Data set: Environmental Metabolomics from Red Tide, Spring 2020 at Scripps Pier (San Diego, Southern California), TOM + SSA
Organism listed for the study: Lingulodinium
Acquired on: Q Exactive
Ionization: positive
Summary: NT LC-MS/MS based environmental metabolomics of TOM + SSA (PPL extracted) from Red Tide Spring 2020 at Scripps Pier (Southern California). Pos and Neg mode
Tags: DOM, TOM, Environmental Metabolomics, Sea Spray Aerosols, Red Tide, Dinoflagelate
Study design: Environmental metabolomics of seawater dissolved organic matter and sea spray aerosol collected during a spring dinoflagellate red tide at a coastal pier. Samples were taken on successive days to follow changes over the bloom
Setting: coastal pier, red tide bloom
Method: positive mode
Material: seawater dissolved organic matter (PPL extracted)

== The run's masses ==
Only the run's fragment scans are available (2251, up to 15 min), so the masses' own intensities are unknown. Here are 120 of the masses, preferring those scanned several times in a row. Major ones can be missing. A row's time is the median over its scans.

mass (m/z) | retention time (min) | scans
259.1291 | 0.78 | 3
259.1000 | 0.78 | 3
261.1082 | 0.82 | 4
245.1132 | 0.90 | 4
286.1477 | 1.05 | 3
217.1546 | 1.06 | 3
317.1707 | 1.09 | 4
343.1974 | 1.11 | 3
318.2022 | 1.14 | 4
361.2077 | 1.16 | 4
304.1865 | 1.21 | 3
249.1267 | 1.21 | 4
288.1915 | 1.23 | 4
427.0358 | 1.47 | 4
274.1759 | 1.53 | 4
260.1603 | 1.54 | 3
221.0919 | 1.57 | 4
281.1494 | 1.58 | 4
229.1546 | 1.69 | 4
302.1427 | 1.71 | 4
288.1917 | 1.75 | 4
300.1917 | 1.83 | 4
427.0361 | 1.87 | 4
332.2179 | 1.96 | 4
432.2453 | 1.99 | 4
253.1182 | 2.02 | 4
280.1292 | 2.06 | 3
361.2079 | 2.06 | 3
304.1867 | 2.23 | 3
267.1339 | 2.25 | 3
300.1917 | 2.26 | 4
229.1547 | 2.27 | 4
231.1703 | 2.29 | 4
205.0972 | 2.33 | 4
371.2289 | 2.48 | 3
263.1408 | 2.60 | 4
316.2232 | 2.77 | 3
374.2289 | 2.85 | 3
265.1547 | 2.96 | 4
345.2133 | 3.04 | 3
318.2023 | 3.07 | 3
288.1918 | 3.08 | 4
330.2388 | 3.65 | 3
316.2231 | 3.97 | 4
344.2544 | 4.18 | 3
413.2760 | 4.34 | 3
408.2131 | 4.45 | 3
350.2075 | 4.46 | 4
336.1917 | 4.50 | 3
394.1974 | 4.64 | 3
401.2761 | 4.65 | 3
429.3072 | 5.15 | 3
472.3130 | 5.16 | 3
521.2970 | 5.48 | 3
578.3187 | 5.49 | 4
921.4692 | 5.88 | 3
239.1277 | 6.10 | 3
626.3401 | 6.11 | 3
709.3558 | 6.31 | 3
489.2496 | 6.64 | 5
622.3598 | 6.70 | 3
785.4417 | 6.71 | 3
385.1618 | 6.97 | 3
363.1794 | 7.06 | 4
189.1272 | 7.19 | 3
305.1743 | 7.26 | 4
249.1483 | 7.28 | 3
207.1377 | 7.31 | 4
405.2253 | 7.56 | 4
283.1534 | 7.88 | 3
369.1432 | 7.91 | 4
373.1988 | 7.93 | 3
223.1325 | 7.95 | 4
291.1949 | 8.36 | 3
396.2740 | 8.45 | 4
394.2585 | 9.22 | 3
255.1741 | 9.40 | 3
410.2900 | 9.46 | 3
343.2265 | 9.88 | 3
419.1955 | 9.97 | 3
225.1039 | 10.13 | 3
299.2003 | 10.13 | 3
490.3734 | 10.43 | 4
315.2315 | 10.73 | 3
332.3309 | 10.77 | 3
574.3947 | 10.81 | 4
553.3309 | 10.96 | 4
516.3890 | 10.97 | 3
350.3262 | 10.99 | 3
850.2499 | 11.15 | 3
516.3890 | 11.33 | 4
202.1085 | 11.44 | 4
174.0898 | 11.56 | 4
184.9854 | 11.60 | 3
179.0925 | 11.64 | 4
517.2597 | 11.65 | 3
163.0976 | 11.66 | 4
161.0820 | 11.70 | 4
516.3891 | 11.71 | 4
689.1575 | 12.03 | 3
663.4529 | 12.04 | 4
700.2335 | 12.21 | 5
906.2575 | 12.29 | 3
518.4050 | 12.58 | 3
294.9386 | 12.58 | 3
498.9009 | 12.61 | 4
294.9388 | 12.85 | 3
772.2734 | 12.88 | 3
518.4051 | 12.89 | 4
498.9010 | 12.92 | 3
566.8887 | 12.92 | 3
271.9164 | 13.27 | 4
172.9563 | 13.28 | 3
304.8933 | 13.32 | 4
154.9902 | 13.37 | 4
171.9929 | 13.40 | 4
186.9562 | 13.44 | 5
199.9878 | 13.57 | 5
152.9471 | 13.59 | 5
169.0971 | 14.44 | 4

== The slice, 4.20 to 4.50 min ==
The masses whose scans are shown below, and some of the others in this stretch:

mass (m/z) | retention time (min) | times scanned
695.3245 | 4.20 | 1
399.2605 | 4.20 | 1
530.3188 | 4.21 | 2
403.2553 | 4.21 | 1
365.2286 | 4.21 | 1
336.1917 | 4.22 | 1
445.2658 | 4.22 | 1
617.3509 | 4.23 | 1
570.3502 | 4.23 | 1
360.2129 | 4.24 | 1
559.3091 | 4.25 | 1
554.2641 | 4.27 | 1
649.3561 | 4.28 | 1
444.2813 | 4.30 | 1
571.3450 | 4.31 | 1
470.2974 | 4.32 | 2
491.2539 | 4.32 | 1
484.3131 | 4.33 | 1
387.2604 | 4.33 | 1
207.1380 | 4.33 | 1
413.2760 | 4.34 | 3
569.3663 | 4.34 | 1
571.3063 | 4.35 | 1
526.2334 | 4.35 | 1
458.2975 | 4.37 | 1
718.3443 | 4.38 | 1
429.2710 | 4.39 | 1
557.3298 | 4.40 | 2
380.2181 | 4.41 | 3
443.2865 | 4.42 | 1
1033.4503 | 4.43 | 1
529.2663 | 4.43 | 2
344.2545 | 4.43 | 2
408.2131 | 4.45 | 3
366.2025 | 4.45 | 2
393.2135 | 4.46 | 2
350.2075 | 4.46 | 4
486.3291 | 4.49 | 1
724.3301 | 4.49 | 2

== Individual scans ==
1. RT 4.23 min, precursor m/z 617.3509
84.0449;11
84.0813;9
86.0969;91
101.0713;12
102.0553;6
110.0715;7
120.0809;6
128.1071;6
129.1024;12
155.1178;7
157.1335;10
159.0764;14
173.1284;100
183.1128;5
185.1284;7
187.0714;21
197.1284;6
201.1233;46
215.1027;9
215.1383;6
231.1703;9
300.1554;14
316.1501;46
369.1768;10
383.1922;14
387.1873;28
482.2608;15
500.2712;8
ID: Likely formula C27H48N6O10 ([M+H]+, ion C27H49N6O10+). Confidence 0.96.
Fragment ions:
  500.2712: C22H38N5O8+
  482.2608: C22H36N5O7+
  387.1873: C16H27N4O7+
  316.1501: C13H22N3O6+
  300.1554: C13H22N3O5+
  231.1703: C11H23N2O3+
  215.1383: C10H19N2O3+
  215.1027: C9H15N2O4+
  201.1233: C9H17N2O3+
  197.1284: C10H17N2O2+
  187.0714: C7H11N2O4+
  185.1284: C9H17N2O2+
  183.1128: C9H15N2O2+
  173.1284: C8H17N2O2+
  159.0764: C6H11N2O3+
  157.1335: C8H17N2O+
  155.1178: C8H15N2O+
  128.1071: C7H14NO+
  110.0715: C5H8N3+
  102.0553: C4H8NO2+
  101.0713: C4H9N2O+
  86.0969: C5H12N+
  84.0813: C5H10N+
  84.0449: C4H6NO+

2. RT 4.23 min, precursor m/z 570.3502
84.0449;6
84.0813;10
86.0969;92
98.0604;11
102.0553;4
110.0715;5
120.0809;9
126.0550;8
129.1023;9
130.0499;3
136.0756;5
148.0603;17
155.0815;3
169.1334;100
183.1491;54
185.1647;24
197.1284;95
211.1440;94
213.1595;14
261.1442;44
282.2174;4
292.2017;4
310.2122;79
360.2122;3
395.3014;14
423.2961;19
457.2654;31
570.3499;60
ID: Likely formula C27H47N5O8 ([M+H]+, ion C27H48N5O8+). Confidence 1.00.
Fragment ions:
  570.3499: C27H48N5O8+ (precursor)
  457.2654: C21H37N4O7+
  310.2122: C16H28N3O3+
  292.2017: C16H26N3O2+
  261.1442: C11H21N2O5+
  213.1595: C11H21N2O2+
  211.1440: C11H19N2O2+
  197.1284: C10H17N2O2+
  185.1647: C10H21N2O+
  183.1491: C10H19N2O+
  169.1334: C9H17N2O+
  148.0603: C5H10NO4+
  136.0756: C8H10NO+
  126.0550: C6H8NO2+
  110.0715: C5H8N3+
  98.0604: C5H8NO+
  86.0969: C5H12N+
  84.0813: C5H10N+
  84.0449: C4H6NO+

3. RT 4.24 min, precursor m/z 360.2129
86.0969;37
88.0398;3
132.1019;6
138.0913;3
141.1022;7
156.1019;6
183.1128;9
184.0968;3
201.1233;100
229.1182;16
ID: Likely formula C16H29N3O6 ([M+H]+, ion C16H30N3O6+). Confidence 1.00. Likely class: Polypeptides.
Chance of each structure for C16H29N3O6 [M+H]+:
  Asp-Ile-Ile, CCC(C)C(NC(=O)C(NC(=O)C(N)CC(=O)O)C(C)CC)C(=O)O, p=11%
  Asp-Leu-Ile, CCC(C)C(NC(=O)C(CC(C)C)NC(=O)C(N)CC(=O)O)C(=O)O, p=8%
  Asp-Leu-Leu, CC(C)CC(NC(=O)C(CC(C)C)NC(=O)C(N)CC(=O)O)C(=O)O, p=7%
  Asp-Ile-Leu, CCC(C)C(NC(=O)C(N)CC(=O)O)C(=O)NC(CC(C)C)C(=O)O, p=7%
  not listed, p=67%
Fragment ions:
  229.1182: C10H17N2O4+
  201.1233: C9H17N2O3+
  183.1128: C9H15N2O2+
  156.1019: C8H14NO2+
  141.1022: C7H13N2O+
  132.1019: C6H14NO2+
  86.0969: C5H12N+

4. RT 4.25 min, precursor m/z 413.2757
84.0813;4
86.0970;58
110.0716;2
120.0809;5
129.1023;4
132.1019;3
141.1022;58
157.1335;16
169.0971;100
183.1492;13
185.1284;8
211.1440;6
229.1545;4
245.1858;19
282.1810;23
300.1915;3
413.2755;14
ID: Likely formula C20H36N4O5 ([M+H]+, ion C20H37N4O5+). Confidence 1.00.
Fragment ions:
  413.2755: C20H37N4O5+ (precursor)
  282.1810: C14H24N3O3+
  245.1858: C12H25N2O3+
  211.1440: C11H19N2O2+
  185.1284: C9H17N2O2+
  183.1492: C10H19N2O+
  169.0971: C8H13N2O2+
  157.1335: C8H17N2O+
  141.1022: C7H13N2O+
  86.0970: C5H12N+

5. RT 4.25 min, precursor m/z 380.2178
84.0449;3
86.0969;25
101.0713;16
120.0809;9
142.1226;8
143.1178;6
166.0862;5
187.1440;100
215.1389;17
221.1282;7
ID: Likely formula C19H29N3O5 ([M+H]+, ion C19H30N3O5+). Confidence 0.99.
Chance of each structure for C19H29N3O5 [M+H]+:
  Thr-Ile-Phe, CCC(C)C(NC(=O)C(N)C(C)O)C(=O)NC(Cc1ccccc1)C(=O)O, p=44%
  Thr-Leu-Phe, CC(C)CC(NC(=O)C(N)C(C)O)C(=O)NC(Cc1ccccc1)C(=O)O, p=7%
  not listed, p=49%
Fragment ions:
  221.1282: C12H17N2O2+
  215.1389: C10H19N2O3+
  187.1440: C9H19N2O2+
  166.0862: C9H12NO2+
  143.1178: C7H15N2O+
  142.1226: C8H16NO+
  101.0713: C4H9N2O+
  86.0969: C5H12N+

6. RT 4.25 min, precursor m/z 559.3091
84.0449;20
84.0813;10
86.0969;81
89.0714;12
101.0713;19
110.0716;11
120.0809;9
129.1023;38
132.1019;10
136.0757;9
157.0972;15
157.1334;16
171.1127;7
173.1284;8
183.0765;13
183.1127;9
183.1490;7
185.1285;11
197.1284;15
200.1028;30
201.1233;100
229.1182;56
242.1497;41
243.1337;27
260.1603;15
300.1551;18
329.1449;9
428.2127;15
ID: Ion formula probably C24H43N6O9+. This spectrum alone may not be enough to confirm it. Confidence 0.56.
Fragment ions:
  329.1449: C13H21N4O6+
  300.1551: C13H22N3O5+
  260.1603: C11H22N3O4+
  243.1337: C11H19N2O4+
  242.1497: C11H20N3O3+
  229.1182: C10H17N2O4+
  201.1233: C9H17N2O3+
  200.1028: C8H14N3O3+
  197.1284: C10H17N2O2+
  185.1285: C9H17N2O2+
  183.1490: C10H19N2O+
  183.1127: C9H15N2O2+
  183.0765: C8H11N2O3+
  173.1284: C8H17N2O2+
  171.1127: C8H15N2O2+
  157.1334: C8H17N2O+
  157.0972: C7H13N2O2+
  136.0757: C8H10NO+
  132.1019: C6H14NO2+
  110.0716: C5H8N3+
  101.0713: C4H9N2O+
  89.0714: C3H9N2O+
  86.0969: C5H12N+
  84.0813: C5H10N+
  84.0449: C4H6NO+

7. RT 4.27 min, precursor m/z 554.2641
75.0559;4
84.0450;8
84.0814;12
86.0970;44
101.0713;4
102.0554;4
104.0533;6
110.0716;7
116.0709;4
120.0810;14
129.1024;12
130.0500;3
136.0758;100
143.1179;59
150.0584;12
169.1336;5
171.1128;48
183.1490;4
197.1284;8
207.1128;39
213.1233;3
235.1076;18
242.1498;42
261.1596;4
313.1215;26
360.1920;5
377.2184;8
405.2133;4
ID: Likely formula C25H39N5O7S ([M+H]+, ion C25H40N5O7S+). Confidence 1.00.
Fragment ions:
  377.2184: C19H29N4O4+
  261.1596: C15H21N2O2+
  242.1498: C11H20N3O3+
  235.1076: C12H15N2O3+
  207.1128: C11H15N2O2+
  197.1284: C10H17N2O2+
  183.1490: C10H19N2O+
  171.1128: C8H15N2O2+
  169.1336: C9H17N2O+
  150.0584: C5H12NO2S+
  143.1179: C7H15N2O+
  136.0758: C8H10NO+
  110.0716: C5H8N3+
  104.0533: C4H10NS+
  102.0554: C4H8NO2+
  86.0970: C5H12N+
  84.0814: C5H10N+
  84.0450: C4H6NO+
  75.0559: C2H7N2O+

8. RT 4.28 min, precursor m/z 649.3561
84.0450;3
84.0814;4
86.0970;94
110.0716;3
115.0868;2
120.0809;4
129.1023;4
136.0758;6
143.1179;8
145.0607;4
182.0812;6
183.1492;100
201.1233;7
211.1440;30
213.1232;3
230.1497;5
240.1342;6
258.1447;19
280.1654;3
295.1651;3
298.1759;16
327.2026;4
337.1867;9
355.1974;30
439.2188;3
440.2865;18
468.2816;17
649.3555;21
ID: Likely formula C31H48N6O9 ([M+H]+, ion C31H49N6O9+). Confidence 0.96. Likely class: Polypeptides.
Fragment ions:
  649.3555: C31H49N6O9+ (precursor)
  468.2816: C22H38N5O6+
  298.1759: C14H24N3O4+
  258.1447: C11H20N3O4+
  240.1342: C11H18N3O3+
  230.1497: C10H20N3O3+
  211.1440: C11H19N2O2+
  201.1233: C9H17N2O3+
  183.1492: C10H19N2O+
  182.0812: C9H12NO3+
  143.1179: C7H15N2O+
  136.0758: C8H10NO+
  86.0970: C5H12N+
  84.0814: C5H10N+

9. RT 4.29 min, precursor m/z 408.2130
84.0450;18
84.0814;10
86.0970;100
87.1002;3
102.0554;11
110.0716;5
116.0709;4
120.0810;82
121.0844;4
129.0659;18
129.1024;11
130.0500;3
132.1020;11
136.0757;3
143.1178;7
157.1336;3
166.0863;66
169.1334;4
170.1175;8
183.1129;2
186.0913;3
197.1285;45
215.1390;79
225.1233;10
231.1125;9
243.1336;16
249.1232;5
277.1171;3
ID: Tentatively Glu-Ile-Phe, CCC(C)C(NC(=O)C(N)CCC(=O)O)C(=O)NC(Cc1ccccc1)C(=O)O or a related isomer (C20H29N3O6, [M+H]+). Confidence 0.53.
Fragment ions:
  249.1232: C13H17N2O3+
  243.1336: C11H19N2O4+
  231.1125: C13H15N2O2+
  225.1233: C11H17N2O3+
  215.1390: C10H19N2O3+
  197.1285: C10H17N2O2+
  170.1175: C9H16NO2+
  166.0863: C9H12NO2+
  143.1178: C7H15N2O+
  132.1020: C6H14NO2+
  129.0659: C5H9N2O2+
  116.0709: C5H10NO2+
  110.0716: C5H8N3+
  102.0554: C4H8NO2+
  86.0970: C5H12N+
  84.0814: C5H10N+
  84.0450: C4H6NO+

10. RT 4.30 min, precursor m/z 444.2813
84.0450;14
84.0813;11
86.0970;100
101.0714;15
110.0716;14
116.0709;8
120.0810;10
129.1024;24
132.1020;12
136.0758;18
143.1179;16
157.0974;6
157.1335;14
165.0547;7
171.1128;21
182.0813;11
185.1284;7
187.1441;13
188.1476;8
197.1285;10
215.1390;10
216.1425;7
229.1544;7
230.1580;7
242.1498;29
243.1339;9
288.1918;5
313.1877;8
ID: Formula candidates: C20H38N5O6+, score 0.23. Small ions: 171.1128 C8H15N2O2+, 157.1335 C8H17N2O+, 157.0974 C7H13N2O2+, 143.1179 C7H15N2O+, 136.0758 C8H10NO+, 132.1020 C6H14NO2+, 116.0709 C5H10NO2+, 110.0716 C5H8N3+, 101.0714 C4H9N2O+, 86.0970 C5H12N+, 84.0813 C5H10N+, 84.0450 C4H6NO+.

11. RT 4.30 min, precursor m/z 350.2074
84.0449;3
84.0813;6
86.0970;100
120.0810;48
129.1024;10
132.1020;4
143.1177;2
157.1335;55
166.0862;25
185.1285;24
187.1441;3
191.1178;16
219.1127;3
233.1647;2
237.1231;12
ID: Likely formula C18H27N3O4 ([M+H]+, ion C18H28N3O4+). Confidence 0.96.
Chance of each structure for C18H27N3O4 [M+H]+:
  Ala-Phe-Leu, CC(C)CC(NC(=O)C(Cc1ccccc1)NC(=O)C(C)N)C(=O)O, p=16%
  Ala-Phe-Ile, CCC(C)C(NC(=O)C(Cc1ccccc1)NC(=O)C(C)N)C(=O)O, p=12%
  not listed, p=72%
Fragment ions:
  237.1231: C12H17N2O3+
  191.1178: C11H15N2O+
  185.1285: C9H17N2O2+
  166.0862: C9H12NO2+
  157.1335: C8H17N2O+
  86.0970: C5H12N+
  84.0813: C5H10N+

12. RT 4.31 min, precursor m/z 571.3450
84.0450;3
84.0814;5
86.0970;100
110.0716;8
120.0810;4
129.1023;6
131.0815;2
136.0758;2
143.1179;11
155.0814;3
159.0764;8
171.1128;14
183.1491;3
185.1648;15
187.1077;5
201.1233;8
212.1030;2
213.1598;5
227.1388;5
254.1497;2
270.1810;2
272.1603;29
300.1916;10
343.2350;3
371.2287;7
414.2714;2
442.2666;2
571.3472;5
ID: Formula candidates: C26H47N6O8+, score 0.38. Small ions: 171.1128 C8H15N2O2+, 159.0764 C6H11N2O3+, 143.1179 C7H15N2O+, 110.0716 C5H8N3+, 86.0970 C5H12N+.

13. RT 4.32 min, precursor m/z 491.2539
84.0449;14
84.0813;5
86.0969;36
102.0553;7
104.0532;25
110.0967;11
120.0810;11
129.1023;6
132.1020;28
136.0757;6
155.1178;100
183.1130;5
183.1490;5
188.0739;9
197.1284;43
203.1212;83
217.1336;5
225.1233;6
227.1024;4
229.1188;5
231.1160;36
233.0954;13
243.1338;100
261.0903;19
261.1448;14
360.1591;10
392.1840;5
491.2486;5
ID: Likely formula C21H38N4O7S ([M+H]+, ion C21H39N4O7S+). Confidence 0.99. Likely class: Carboxylic acids and derivatives.
Fragment ions:
  491.2486: C21H39N4O7S+ (precursor)
  392.1840: C16H30N3O6S+
  360.1591: C15H26N3O5S+
  261.1448: C11H21N2O5+
  243.1338: C11H19N2O4+
  231.1160: C10H19N2O2S+
  229.1188: C10H17N2O4+
  227.1024: C10H15N2O4+
  225.1233: C11H17N2O3+
  217.1336: C13H17N2O+
  203.1212: C9H19N2OS+
  197.1284: C10H17N2O2+
  188.0739: C8H14NO2S+
  183.1490: C10H19N2O+
  183.1130: C9H15N2O2+
  155.1178: C8H15N2O+
  136.0757: C8H10NO+
  132.1020: C6H14NO2+
  110.0967: C7H12N+
  104.0532: C4H10NS+
  102.0553: C4H8NO2+
  86.0969: C5H12N+
  84.0813: C5H10N+
  84.0449: C4H6NO+

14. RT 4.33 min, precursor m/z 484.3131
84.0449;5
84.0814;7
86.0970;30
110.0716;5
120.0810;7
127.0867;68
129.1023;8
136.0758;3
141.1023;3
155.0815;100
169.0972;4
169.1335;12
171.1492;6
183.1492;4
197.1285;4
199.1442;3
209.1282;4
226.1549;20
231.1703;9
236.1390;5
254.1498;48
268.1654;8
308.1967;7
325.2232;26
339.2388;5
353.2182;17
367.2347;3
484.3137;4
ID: Likely formula C23H41N5O6 ([M+H]+, ion C23H42N5O6+). Confidence 0.98.
Chance of each structure for C23H41N5O6 [M+H]+:
  CCC(C)C(NC(=O)C(NC(=O)C(NC(=O)C1CCCN1C(=O)CN)C(C)C)C(C)C)C(=O)O (in silico), p=7%
  CC(C)CC(NC(=O)C(NC(=O)C(NC(=O)C1CCCN1C(=O)CN)C(C)C)C(C)C)C(=O)O (in silico), p=5%
  not listed, p=88%
Fragment ions:
  484.3137: C23H42N5O6+ (precursor)
  353.2182: C17H29N4O4+
  339.2388: C17H31N4O3+
  325.2232: C16H29N4O3+
  308.1967: C16H26N3O3+
  268.1654: C13H22N3O3+
  254.1498: C12H20N3O3+
  236.1390: C12H18N3O2+
  231.1703: C11H23N2O3+
  226.1549: C11H20N3O2+
  197.1285: C10H17N2O2+
  171.1492: C9H19N2O+
  169.1335: C9H17N2O+
  155.0815: C7H11N2O2+
  127.0867: C6H11N2O+
  110.0716: C5H8N3+
  86.0970: C5H12N+
  84.0814: C5H10N+
  84.0449: C4H6NO+

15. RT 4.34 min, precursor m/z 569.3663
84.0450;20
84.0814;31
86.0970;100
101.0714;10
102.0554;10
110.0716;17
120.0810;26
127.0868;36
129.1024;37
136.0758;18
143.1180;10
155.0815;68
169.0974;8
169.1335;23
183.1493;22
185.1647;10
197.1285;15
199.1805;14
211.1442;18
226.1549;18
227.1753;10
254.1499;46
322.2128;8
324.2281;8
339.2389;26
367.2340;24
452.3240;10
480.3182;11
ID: Formula candidates: C27H49N6O7+, score 0.15. Small ions: 169.1335 C9H17N2O+, 169.0974 C8H13N2O2+, 155.0815 C7H11N2O2+, 143.1180 C7H15N2O+, 136.0758 C8H10NO+, 127.0868 C6H11N2O+, 110.0716 C5H8N3+, 102.0554 C4H8NO2+, 101.0714 C4H9N2O+, 86.0970 C5H12N+, 84.0814 C5H10N+, 84.0450 C4H6NO+.

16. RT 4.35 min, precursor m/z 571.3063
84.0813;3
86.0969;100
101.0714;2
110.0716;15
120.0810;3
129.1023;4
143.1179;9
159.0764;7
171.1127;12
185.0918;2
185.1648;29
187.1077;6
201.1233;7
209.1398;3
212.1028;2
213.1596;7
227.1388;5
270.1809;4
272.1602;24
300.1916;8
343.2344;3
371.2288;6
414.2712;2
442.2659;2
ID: Small ions: 171.1127 C8H15N2O2+, 159.0764 C6H11N2O3+, 143.1179 C7H15N2O+, 110.0716 C5H8N3+, 86.0969 C5H12N+.

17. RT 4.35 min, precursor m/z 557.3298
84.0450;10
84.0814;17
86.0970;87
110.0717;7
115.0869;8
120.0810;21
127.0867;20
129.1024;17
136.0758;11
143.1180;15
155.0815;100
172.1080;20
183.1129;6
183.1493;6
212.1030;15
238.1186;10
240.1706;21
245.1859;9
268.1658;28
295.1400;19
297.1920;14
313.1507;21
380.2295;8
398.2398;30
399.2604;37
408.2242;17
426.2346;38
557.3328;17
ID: Formula candidates: C25H45N6O8+, score 0.17. Small ions: 172.1080 C7H14N3O2+, 155.0815 C7H11N2O2+, 143.1180 C7H15N2O+, 136.0758 C8H10NO+, 127.0867 C6H11N2O+, 115.0869 C5H11N2O+, 110.0717 C5H8N3+, 86.0970 C5H12N+, 84.0814 C5H10N+, 84.0450 C4H6NO+.

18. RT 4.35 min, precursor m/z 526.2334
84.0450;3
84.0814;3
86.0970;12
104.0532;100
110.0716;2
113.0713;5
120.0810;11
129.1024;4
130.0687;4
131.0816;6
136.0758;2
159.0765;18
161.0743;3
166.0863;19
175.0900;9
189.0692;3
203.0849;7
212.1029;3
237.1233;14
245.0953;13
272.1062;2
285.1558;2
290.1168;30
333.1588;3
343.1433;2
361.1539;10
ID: Formula candidates: C23H36N5O7S+, score 0.16. Small ions: 159.0765 C6H11N2O3+, 131.0816 C5H11N2O2+, 86.0970 C5H12N+.

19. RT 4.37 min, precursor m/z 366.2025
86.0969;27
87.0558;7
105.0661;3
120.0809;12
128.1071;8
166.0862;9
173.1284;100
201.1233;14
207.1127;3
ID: Tentatively Ser-Leu-Phe, CC(C)CC(NC(=O)C(N)CO)C(=O)NC(Cc1ccccc1)C(=O)O or a related isomer (C18H27N3O5, [M+H]+). Confidence 0.53.
Chance of each structure for C18H27N3O5 [M+H]+:
  Ser-Leu-Phe, CC(C)CC(NC(=O)C(N)CO)C(=O)NC(Cc1ccccc1)C(=O)O, p=26%
  Ser-Ile-Phe, CCC(C)C(NC(=O)C(N)CO)C(=O)NC(Cc1ccccc1)C(=O)O, p=7%
  not listed, p=67%
Fragment ions:
  201.1233: C9H17N2O3+
  173.1284: C8H17N2O2+
  166.0862: C9H12NO2+
  128.1071: C7H14NO+
  87.0558: C3H7N2O+
  86.0969: C5H12N+

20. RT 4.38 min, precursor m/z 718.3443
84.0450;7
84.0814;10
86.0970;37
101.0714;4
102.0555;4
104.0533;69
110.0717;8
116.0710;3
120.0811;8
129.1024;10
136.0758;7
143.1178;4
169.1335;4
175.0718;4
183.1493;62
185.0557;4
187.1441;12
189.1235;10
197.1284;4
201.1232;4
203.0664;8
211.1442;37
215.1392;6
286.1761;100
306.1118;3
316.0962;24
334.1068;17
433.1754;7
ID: Small ions: 136.0758 C8H10NO+, 110.0717 C5H8N3+, 86.0970 C5H12N+, 84.0814 C5H10N+, 84.0450 C4H6NO+.

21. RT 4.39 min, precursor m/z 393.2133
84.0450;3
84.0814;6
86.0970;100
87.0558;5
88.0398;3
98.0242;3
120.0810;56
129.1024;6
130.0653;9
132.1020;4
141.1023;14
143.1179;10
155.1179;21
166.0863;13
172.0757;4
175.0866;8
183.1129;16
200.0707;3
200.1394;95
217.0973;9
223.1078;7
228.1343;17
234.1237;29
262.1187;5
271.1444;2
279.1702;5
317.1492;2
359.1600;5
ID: Tentatively Asn-Ile-Phe, CCC(C)C(NC(=O)C(N)CC(N)=O)C(=O)NC(Cc1ccccc1)C(=O)O or a related isomer (C19H28N4O5, [M+H]+). Confidence 0.52.
Chance of each structure for C19H28N4O5 [M+H]+:
  Asn-Ile-Phe, CCC(C)C(NC(=O)C(N)CC(N)=O)C(=O)NC(Cc1ccccc1)C(=O)O, p=9%
  Asn-Leu-Phe, CC(C)CC(NC(=O)C(N)CC(N)=O)C(=O)NC(Cc1ccccc1)C(=O)O, p=8%
  not listed, p=83%
Fragment ions:
  279.1702: C15H23N2O3+
  262.1187: C13H16N3O3+
  234.1237: C12H16N3O2+
  228.1343: C10H18N3O3+
  223.1078: C11H15N2O3+
  217.0973: C12H13N2O2+
  200.1394: C9H18N3O2+
  183.1129: C9H15N2O2+
  175.0866: C10H11N2O+
  166.0863: C9H12NO2+
  155.1179: C8H15N2O+
  143.1179: C7H15N2O+
  141.1023: C7H13N2O+
  132.1020: C6H14NO2+
  130.0653: C9H8N+
  87.0558: C3H7N2O+
  86.0970: C5H12N+
  84.0814: C5H10N+

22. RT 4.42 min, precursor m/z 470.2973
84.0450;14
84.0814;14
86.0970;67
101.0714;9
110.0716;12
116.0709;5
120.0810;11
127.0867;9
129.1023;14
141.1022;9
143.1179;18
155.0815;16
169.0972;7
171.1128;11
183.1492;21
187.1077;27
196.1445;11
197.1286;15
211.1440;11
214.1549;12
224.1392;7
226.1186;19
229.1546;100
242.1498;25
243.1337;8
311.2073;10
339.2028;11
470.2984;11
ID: Tentatively CCC(C)C(NC(=O)C1CCCN1C(=O)C(CCC(N)=O)NC(=O)C(N)CC(C)C)C(=O)O or a related isomer (C22H39N5O6, [M+H]+). Confidence 0.51.
Fragment ions:
  470.2984: C22H40N5O6+ (precursor)
  339.2028: C16H27N4O4+
  311.2073: C15H27N4O3+
  243.1337: C11H19N2O4+
  242.1498: C11H20N3O3+
  229.1546: C11H21N2O3+
  226.1186: C10H16N3O3+
  224.1392: C11H18N3O2+
  214.1549: C10H20N3O2+
  211.1440: C11H19N2O2+
  197.1286: C10H17N2O2+
  196.1445: C10H18N3O+
  187.1077: C8H15N2O3+
  183.1492: C10H19N2O+
  171.1128: C8H15N2O2+
  169.0972: C8H13N2O2+
  155.0815: C7H11N2O2+
  143.1179: C7H15N2O+
  141.1022: C7H13N2O+
  127.0867: C6H11N2O+
  116.0709: C5H10NO2+
  110.0716: C5H8N3+
  101.0714: C4H9N2O+
  86.0970: C5H12N+
  84.0814: C5H10N+
  84.0450: C4H6NO+

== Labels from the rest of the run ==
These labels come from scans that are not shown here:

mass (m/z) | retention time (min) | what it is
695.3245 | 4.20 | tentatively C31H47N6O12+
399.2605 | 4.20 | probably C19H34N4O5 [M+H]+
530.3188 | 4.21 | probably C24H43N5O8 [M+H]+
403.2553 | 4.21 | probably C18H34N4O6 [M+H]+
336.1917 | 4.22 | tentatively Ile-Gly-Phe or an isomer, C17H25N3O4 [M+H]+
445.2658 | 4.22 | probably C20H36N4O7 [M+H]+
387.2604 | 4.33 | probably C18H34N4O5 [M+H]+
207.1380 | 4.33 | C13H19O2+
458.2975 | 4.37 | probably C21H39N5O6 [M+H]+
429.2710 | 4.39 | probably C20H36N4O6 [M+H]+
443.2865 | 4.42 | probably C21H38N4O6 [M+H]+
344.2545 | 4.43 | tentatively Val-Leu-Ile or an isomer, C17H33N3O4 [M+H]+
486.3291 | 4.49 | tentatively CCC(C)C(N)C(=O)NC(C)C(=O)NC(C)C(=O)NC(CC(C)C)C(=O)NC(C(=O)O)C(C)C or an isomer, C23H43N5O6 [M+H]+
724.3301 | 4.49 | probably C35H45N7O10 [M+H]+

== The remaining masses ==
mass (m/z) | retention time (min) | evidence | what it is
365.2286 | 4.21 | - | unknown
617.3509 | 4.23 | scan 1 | probably C27H48N6O10 [M+H]+
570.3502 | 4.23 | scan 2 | probably C27H47N5O8 [M+H]+
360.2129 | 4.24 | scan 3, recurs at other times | probably C16H29N3O6 [M+H]+ (perhaps background, or a peak's tail)
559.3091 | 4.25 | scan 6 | tentatively C24H43N6O9+
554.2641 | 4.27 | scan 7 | probably C25H39N5O7S [M+H]+
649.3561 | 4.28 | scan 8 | probably C31H48N6O9 [M+H]+
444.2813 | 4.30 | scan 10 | unknown
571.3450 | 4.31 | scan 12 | unknown
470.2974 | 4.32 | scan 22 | tentatively CCC(C)C(NC(=O)C1CCCN1C(=O)C(CCC(N)=O)NC(=O)C(N)CC(C)C)C(=O)O or an isomer, C22H39N5O6 [M+H]+
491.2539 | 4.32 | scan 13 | probably C21H38N4O7S [M+H]+
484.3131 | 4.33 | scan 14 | probably C23H41N5O6 [M+H]+
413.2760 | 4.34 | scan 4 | probably C20H36N4O5 [M+H]+
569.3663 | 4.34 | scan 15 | unknown
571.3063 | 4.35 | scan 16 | unknown
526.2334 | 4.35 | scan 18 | unknown
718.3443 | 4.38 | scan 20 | unknown
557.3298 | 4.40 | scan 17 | unknown
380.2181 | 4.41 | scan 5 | probably C19H29N3O5 [M+H]+
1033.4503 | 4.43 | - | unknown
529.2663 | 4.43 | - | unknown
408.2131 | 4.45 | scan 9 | tentatively Glu-Ile-Phe or an isomer, C20H29N3O6 [M+H]+
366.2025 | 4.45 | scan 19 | tentatively Ser-Leu-Phe or an isomer, C18H27N3O5 [M+H]+
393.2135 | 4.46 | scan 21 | tentatively Asn-Ile-Phe or an isomer, C19H28N4O5 [M+H]+
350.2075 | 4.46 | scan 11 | probably C18H27N3O4 [M+H]+